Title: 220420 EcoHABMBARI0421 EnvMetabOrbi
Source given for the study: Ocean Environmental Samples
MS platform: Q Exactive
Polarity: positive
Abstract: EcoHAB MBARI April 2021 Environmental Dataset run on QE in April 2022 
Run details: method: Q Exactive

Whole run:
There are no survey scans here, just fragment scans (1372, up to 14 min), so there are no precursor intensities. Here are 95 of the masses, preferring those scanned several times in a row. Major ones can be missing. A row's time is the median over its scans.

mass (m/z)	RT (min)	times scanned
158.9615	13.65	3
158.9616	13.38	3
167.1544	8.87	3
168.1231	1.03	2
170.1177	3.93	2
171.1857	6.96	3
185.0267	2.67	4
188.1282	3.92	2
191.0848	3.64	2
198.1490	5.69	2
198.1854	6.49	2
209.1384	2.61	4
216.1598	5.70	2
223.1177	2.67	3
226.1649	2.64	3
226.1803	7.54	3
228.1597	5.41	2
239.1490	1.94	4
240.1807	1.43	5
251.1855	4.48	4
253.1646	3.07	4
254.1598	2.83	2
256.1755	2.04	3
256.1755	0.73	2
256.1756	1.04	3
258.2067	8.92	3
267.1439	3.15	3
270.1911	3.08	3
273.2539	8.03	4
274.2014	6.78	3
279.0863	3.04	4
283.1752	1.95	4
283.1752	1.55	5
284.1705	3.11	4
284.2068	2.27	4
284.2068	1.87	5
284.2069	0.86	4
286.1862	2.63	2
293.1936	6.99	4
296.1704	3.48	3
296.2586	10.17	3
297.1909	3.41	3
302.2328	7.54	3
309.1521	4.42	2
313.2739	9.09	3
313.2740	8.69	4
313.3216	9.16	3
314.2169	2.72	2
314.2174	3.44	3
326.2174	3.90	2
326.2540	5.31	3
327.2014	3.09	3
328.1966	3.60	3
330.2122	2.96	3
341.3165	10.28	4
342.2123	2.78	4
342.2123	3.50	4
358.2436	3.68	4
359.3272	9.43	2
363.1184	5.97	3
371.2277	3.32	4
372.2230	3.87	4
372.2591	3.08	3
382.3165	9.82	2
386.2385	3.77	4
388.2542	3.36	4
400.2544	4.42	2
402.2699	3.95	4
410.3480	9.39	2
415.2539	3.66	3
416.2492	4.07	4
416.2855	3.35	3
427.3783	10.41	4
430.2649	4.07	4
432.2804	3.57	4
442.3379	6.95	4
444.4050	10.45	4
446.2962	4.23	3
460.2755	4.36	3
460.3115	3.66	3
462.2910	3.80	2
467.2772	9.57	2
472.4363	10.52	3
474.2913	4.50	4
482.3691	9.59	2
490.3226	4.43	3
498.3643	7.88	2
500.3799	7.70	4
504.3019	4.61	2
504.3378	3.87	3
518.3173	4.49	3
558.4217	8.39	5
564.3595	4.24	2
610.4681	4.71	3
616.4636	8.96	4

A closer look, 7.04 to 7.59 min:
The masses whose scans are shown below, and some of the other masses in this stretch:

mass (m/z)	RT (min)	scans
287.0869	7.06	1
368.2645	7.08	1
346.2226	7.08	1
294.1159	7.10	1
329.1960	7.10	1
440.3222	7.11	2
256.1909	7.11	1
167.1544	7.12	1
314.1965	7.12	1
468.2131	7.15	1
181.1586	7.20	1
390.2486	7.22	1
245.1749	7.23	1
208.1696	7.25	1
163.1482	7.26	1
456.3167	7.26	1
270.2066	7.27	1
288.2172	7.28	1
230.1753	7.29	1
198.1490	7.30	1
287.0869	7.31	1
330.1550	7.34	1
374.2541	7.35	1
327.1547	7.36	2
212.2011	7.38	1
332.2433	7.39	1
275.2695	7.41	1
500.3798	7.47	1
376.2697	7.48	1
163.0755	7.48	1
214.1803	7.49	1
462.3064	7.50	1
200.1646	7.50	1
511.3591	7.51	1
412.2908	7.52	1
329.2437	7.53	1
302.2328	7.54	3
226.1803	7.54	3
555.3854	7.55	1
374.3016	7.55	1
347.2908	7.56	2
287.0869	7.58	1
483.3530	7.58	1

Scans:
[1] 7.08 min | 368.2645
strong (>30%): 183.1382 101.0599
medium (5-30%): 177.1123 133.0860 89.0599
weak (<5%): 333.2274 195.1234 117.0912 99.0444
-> C17H38NO7+; most likely C17H34O7 as [M+NH4]+. No structure assigned.
Annotated peaks: 89.0599: C4H9O2+; 101.0599: C5H9O2+; 133.0860: C6H13O3+; 177.1123: C8H17O4+; 183.1382: C11H19O2+

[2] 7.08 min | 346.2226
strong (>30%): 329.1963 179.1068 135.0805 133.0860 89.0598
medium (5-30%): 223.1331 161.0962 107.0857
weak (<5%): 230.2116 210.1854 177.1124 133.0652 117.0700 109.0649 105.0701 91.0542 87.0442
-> Tentatively Cc1ccc(OCCOCCOCCOCCOCCO)cc1 or a related isomer (C17H28O6, [M+NH4]+).
Annotated peaks: 89.0598: C4H9O2+; 107.0857: C8H11+; 133.0860: C6H13O3+; 135.0805: C9H11O+; 161.0962: C11H13O+; 179.1068: C11H15O2+; 329.1963: C17H29O6+ loss of NH3
Possible structures for C17H28O6 [M+NH4]+ (probability): 33% Cc1ccc(OCCOCCOCCOCCOCCO)cc1; 4% Cc1cccc(OCCOCCOCCOCCOCCO)c1 (in silico); 3% Cc1ccccc1OCCOCCOCCOCCOCCO (in silico); 60% none of these

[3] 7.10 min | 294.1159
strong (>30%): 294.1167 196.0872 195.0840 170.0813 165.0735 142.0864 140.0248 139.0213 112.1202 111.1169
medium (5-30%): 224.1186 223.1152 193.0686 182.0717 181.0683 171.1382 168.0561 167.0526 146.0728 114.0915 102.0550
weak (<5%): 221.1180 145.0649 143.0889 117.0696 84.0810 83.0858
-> C15H20NO3S+; most likely C15H19NO3S as [M+H]+. No structure assigned.
Annotated peaks: 102.0550: C4H8NO2+; 111.1169: C8H15+; 114.0915: C6H12NO+; 139.0213: C7H7OS+; 142.0864: C7H12NO2+; 146.0728: C10H10O+•; 165.0735: C10H13S+; 167.0526: C9H11OS+; 170.0813: C8H12NO3+; 181.0683: C10H13OS+; 193.0686: C11H13OS+; 195.0840: C11H15OS+ loss of C4H5NO2; 221.1180: C13H17O3+ loss of C2H3NS; 223.1152: C13H19OS+ loss of C2HNO2; 294.1167: C15H20NO3S+ (precursor)

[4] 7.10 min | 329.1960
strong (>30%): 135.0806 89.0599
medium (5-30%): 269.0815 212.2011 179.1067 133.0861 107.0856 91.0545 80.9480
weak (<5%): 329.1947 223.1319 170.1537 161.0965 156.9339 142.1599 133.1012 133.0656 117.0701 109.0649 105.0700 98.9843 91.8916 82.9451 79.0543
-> Appears at about the same time as scan 2, and together they fit one molecule, C17H28O6, as [M+NH4]+ there and [M+H]+ here. That would make the ion C17H29O6+.
Annotated peaks: 89.0599: C4H9O2+; 91.0545: C7H7+; 105.0700: C8H9+; 107.0856: C8H11+; 117.0701: C9H9+; 133.0861: C6H13O3+; 135.0806: C9H11O+; 161.0965: C11H13O+; 179.1067: C11H15O2+; 329.1947: C17H29O6+ (precursor)

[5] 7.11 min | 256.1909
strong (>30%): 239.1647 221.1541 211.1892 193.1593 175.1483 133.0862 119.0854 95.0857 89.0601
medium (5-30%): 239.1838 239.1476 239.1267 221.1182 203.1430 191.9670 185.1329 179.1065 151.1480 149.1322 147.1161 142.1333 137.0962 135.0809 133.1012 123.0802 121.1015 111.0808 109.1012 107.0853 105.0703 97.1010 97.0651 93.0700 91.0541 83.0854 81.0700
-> Composition C14H26NO3+; not identified further.
Annotated peaks: 81.0700: C6H9+; 83.0854: C6H11+; 91.0541: C7H7+; 93.0700: C7H9+; 95.0857: C7H11+; 97.0651: C6H9O+; 97.1010: C7H13+; 105.0703: C8H9+; 107.0853: C8H11+; 109.1012: C8H13+; 111.0808: C7H11O+; 119.0854: C9H11+; 121.1015: C9H13+; 123.0802: C8H11O+; 133.1012: C10H13+; 135.0809: C9H11O+; 137.0962: C9H13O+; 147.1161: C11H15+; 149.1322: C11H17+; 151.1480: C11H19+; 175.1483: C13H19+; 179.1065: C11H15O2+; 185.1329: C14H17+; 193.1593: C13H21O+ loss of CH5NO2; 203.1430: C14H19O+ loss of 2 H2O + NH3; 221.1541: C14H21O2+ loss of H2O + NH3; 239.1647: C14H23O3+ loss of NH3

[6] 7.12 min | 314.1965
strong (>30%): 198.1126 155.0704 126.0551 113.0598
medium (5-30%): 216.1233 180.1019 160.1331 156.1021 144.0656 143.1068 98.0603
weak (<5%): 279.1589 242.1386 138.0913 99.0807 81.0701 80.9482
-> Ion formula probably C16H28NO5+.
Annotated peaks: 98.0603: C5H8NO+; 113.0598: C6H9O2+; 126.0551: C6H8NO2+; 143.1068: C8H15O2+; 144.0656: C6H10NO3+; 155.0704: C8H11O3+; 156.1021: C8H14NO2+; 160.1331: C8H18NO2+; 180.1019: C10H14NO2+; 198.1126: C10H16NO3+; 216.1233: C10H18NO4+ loss of C6H10O; 279.1589: C16H23O4+ loss of H2O + NH3

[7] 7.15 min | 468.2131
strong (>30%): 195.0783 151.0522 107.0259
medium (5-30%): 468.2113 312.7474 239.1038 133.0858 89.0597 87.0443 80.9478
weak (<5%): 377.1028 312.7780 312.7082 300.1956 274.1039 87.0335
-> Candidate ion formulas, none certain: C21H36NNaO7P+ 0.58. The first would be C21H36NO7P as [M+Na]+. Assuming C21H36NNaO7P+: assigned product ions: 133.0858 C6H13O3+, 89.0597 C4H9O2+, 87.0443 C4H7O2+. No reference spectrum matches.

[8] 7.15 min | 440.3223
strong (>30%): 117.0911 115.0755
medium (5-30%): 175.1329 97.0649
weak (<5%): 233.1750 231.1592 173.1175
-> C21H46NO8+; most likely C21H42O8 as [M+NH4]+. No structure assigned.
Annotated peaks: 97.0649: C6H9O+; 115.0755: C6H11O2+; 117.0911: C6H13O2+; 173.1175: C9H17O3+; 175.1329: C9H19O3+; 231.1592: C12H23O4+; 233.1750: C12H25O4+
Possible structures for C21H42O8 [M+NH4]+ (probability): 13% CC(O)COC(C)COC(C)COC(C)COC(C)COC(C)COCC1CO1 (in silico); 87% none of these

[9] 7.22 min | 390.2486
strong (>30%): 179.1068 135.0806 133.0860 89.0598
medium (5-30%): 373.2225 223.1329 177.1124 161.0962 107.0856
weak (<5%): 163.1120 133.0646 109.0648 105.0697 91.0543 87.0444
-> C19H36NO7+; most likely C19H32O7 as [M+NH4]+. No structure assigned.
Annotated peaks: 87.0444: C4H7O2+; 89.0598: C4H9O2+; 91.0543: C7H7+; 107.0856: C8H11+; 133.0860: C6H13O3+; 135.0806: C9H11O+; 161.0962: C11H13O+; 177.1124: C8H17O4+; 179.1068: C11H15O2+; 373.2225: C19H33O7+ loss of NH3
Possible structures for C19H32O7 [M+NH4]+ (probability): 10% Cc1ccc(OCCOCCOCCOCCOCCOCCO)cc1 (in silico); 3% Cc1cccc(OCCOCCOCCOCCOCCOCCO)c1 (in silico); 87% none of these

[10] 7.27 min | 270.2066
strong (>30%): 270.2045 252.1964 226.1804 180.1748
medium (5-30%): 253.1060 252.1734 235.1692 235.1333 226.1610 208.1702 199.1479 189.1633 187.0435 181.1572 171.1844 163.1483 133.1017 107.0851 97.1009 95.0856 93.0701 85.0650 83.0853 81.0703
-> Composition C15H28NO3+; not identified further.
Annotated peaks: 81.0703: C6H9+; 83.0853: C6H11+; 85.0650: C5H9O+; 93.0701: C7H9+; 95.0856: C7H11+; 97.1009: C7H13+; 107.0851: C8H11+; 133.1017: C10H13+; 163.1483: C12H19+; 180.1748: C12H22N+ loss of C3H6O3; 189.1633: C14H21+; 199.1479: C15H19+; 208.1702: C13H22NO+ loss of C2H6O2; 226.1804: C13H24NO2+ loss of C2H4O; 235.1692: C15H23O2+ loss of H2O + NH3; 252.1964: C15H26NO2+ loss of H2O; 270.2045: C15H28NO3+ (precursor)

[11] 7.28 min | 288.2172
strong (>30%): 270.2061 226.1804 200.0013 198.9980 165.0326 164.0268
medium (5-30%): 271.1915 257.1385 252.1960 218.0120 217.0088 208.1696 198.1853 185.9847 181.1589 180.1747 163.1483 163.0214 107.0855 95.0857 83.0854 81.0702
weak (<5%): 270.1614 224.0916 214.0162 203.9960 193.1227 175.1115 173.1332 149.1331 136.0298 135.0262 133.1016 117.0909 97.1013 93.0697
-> Composition C15H30NO4+; not identified further.

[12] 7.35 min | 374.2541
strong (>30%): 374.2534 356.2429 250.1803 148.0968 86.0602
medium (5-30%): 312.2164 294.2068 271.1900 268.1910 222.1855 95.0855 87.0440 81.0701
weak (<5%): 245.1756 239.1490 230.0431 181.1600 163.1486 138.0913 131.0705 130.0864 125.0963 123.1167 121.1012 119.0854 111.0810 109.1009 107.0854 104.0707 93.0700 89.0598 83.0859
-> Ion formula probably C19H36NO6+.
Annotated peaks: 81.0701: C6H9+; 86.0602: C4H8NO+; 87.0440: C4H7O2+; 95.0855: C7H11+; 119.0854: C9H11+; 148.0968: C6H14NO3+; 163.1486: C12H19+; 222.1855: C14H24NO+; 268.1910: C15H26NO3+; 271.1900: C15H27O4+; 294.2068: C17H28NO3+; 312.2164: C17H30NO4+ loss of C2H6O2; 356.2429: C19H34NO5+ loss of H2O; 374.2534: C19H36NO6+ (precursor)

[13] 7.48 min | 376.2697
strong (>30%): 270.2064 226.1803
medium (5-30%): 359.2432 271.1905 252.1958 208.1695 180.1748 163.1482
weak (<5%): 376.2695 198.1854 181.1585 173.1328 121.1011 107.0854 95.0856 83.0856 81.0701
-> Composition C19H38NO6+; not identified further.
Annotated peaks: 81.0701: C6H9+; 163.1482: C12H19+; 180.1748: C12H22N+; 226.1803: C13H24NO2+; 270.2064: C15H28NO3+; 271.1905: C15H27O4+; 359.2432: C19H35O6+ loss of NH3; 376.2695: C19H38NO6+ (precursor)

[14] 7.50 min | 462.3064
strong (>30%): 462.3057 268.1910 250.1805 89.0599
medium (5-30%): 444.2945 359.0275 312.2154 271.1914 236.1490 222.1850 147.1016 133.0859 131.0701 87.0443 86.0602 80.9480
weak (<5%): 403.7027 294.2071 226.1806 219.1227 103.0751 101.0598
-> Ion formula probably C23H44NO8+. This spectrum alone may not be enough to confirm it.
Annotated peaks: 87.0443: C4H7O2+; 89.0599: C4H9O2+; 101.0598: C5H9O2+; 131.0701: C6H11O3+; 133.0859: C6H13O3+; 147.1016: C7H15O3+; 219.1227: C10H19O5+; 222.1850: C14H24NO+; 226.1806: C13H24NO2+; 236.1490: C10H22NO5+; 250.1805: C15H24NO2+; 268.1910: C15H26NO3+; 271.1914: C15H27O4+; 462.3057: C23H44NO8+ (precursor)

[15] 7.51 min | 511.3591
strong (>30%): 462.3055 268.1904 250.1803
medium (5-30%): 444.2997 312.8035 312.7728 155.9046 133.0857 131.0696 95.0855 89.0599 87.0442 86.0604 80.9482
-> By mass alone: 133.0857 C6H13O3+, 95.0855 C7H11+, 89.0599 C4H9O2+, 87.0442 C4H7O2+, 86.0604 C4H8NO+. Candidate ion formulas, none certain: C24H51N2O9+ 0.22. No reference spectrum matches.

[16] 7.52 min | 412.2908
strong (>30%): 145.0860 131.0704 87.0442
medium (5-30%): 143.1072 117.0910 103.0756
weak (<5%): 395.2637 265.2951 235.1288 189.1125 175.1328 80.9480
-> C19H42NO8+; most likely C19H38O8 as [M+NH4]+. No structure assigned.
Annotated peaks: 87.0442: C4H7O2+; 103.0756: C5H11O2+; 117.0910: C6H13O2+; 131.0704: C6H11O3+; 143.1072: C8H15O2+; 145.0860: C7H13O3+; 175.1328: C9H19O3+; 189.1125: C9H17O4+
Possible structures for C19H38O8 [M+NH4]+ (probability): 46% CCCCOCCOCCOCCOCCOCCOCCC(=O)OCC; 4% CCC(C)COCCOCCOCCOCCOCCOCCC(=O)OC; 50% none of these

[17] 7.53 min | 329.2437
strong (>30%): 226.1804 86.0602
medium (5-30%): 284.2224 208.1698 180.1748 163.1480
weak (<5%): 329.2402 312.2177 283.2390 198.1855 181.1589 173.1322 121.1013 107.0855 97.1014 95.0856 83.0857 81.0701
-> Composition C17H33N2O4+; not identified further.
Annotated peaks: 81.0701: C6H9+; 86.0602: C4H8NO+; 163.1480: C12H19+; 180.1748: C12H22N+; 208.1698: C13H22NO+; 226.1804: C13H24NO2+; 284.2224: C16H30NO3+ loss of CH3NO; 329.2402: C17H33N2O4+ (precursor)

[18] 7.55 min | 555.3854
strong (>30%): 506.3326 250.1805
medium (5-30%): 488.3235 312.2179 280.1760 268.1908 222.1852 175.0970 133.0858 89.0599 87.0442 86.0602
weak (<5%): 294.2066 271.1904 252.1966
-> By mass alone: 133.0858 C6H13O3+, 89.0599 C4H9O2+, 87.0442 C4H7O2+, 86.0602 C4H8NO+. Candidate ion formulas, none certain: C26H55N2O10+ 0.13. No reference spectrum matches.

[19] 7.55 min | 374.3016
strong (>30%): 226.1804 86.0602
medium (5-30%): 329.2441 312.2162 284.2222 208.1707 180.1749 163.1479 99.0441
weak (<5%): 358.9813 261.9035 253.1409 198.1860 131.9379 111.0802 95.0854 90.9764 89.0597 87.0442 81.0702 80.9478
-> C19H40N3O4+; most likely C19H39N3O4 as [M+H]+. No structure assigned. Class: Carboxylic acids and derivatives.
Annotated peaks: 86.0602: C4H8NO+; 99.0441: C5H7O2+; 163.1479: C12H19+; 180.1749: C12H22N+; 226.1804: C13H24NO2+; 284.2222: C16H30NO3+ loss of C3H10N2O; 329.2441: C17H33N2O4+ loss of C2H7N

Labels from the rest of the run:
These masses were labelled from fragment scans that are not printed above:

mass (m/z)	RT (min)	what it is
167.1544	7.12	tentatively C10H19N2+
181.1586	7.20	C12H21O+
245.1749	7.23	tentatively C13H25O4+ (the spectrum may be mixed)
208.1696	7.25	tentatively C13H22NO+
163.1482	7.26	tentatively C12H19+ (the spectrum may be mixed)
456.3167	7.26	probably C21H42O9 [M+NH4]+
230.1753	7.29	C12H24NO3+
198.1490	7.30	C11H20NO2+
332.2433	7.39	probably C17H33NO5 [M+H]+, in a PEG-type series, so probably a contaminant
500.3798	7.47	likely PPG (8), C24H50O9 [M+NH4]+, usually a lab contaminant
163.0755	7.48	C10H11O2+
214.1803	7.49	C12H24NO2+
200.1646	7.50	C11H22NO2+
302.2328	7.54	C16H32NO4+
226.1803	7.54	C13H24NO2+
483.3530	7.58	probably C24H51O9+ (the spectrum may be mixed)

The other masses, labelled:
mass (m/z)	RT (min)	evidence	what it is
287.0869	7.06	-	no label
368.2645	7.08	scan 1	probably C17H34O7 [M+NH4]+
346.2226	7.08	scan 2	tentatively Cc1ccc(OCCOCCOCCOCCOCCO)cc1 or an isomer, C17H28O6 [M+NH4]+, usually a lab contaminant
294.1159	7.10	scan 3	probably C15H19NO3S [M+H]+
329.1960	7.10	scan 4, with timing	probably [M+H]+ of the molecule that gives 346.2226 (tentatively Cc1ccc(OCCOCCOCCOCCOCCO)cc1 or an isomer), usually a lab contaminant
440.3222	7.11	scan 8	probably C21H42O8 [M+NH4]+
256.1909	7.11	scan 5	C14H26NO3+
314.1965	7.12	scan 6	tentatively C16H28NO5+
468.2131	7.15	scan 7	no label
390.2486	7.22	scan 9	probably C19H32O7 [M+NH4]+
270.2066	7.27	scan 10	C15H28NO3+
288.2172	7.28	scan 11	probably C15H30NO4+, in a PEG-type series, so probably a contaminant
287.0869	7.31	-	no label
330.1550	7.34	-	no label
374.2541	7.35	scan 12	tentatively C19H36NO6+
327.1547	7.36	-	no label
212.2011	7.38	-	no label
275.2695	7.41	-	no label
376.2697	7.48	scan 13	C19H38NO6+, in a PEG-type series, so probably a contaminant
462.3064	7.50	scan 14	tentatively C23H44NO8+
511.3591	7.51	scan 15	no label
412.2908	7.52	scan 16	probably C19H38O8 [M+NH4]+
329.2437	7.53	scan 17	C17H33N2O4+
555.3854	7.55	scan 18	no label
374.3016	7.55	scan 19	probably C19H39N3O4 [M+H]+
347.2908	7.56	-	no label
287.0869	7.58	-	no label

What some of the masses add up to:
- At 7.08 min, 2 masses probably come from one molecule, tentatively Cc1ccc(OCCOCCOCCOCCOCCO)cc1 or an isomer (C17H28O6), usually a lab contaminant: 346.2226 [M+NH4]+ and 329.1960 [M+H]+.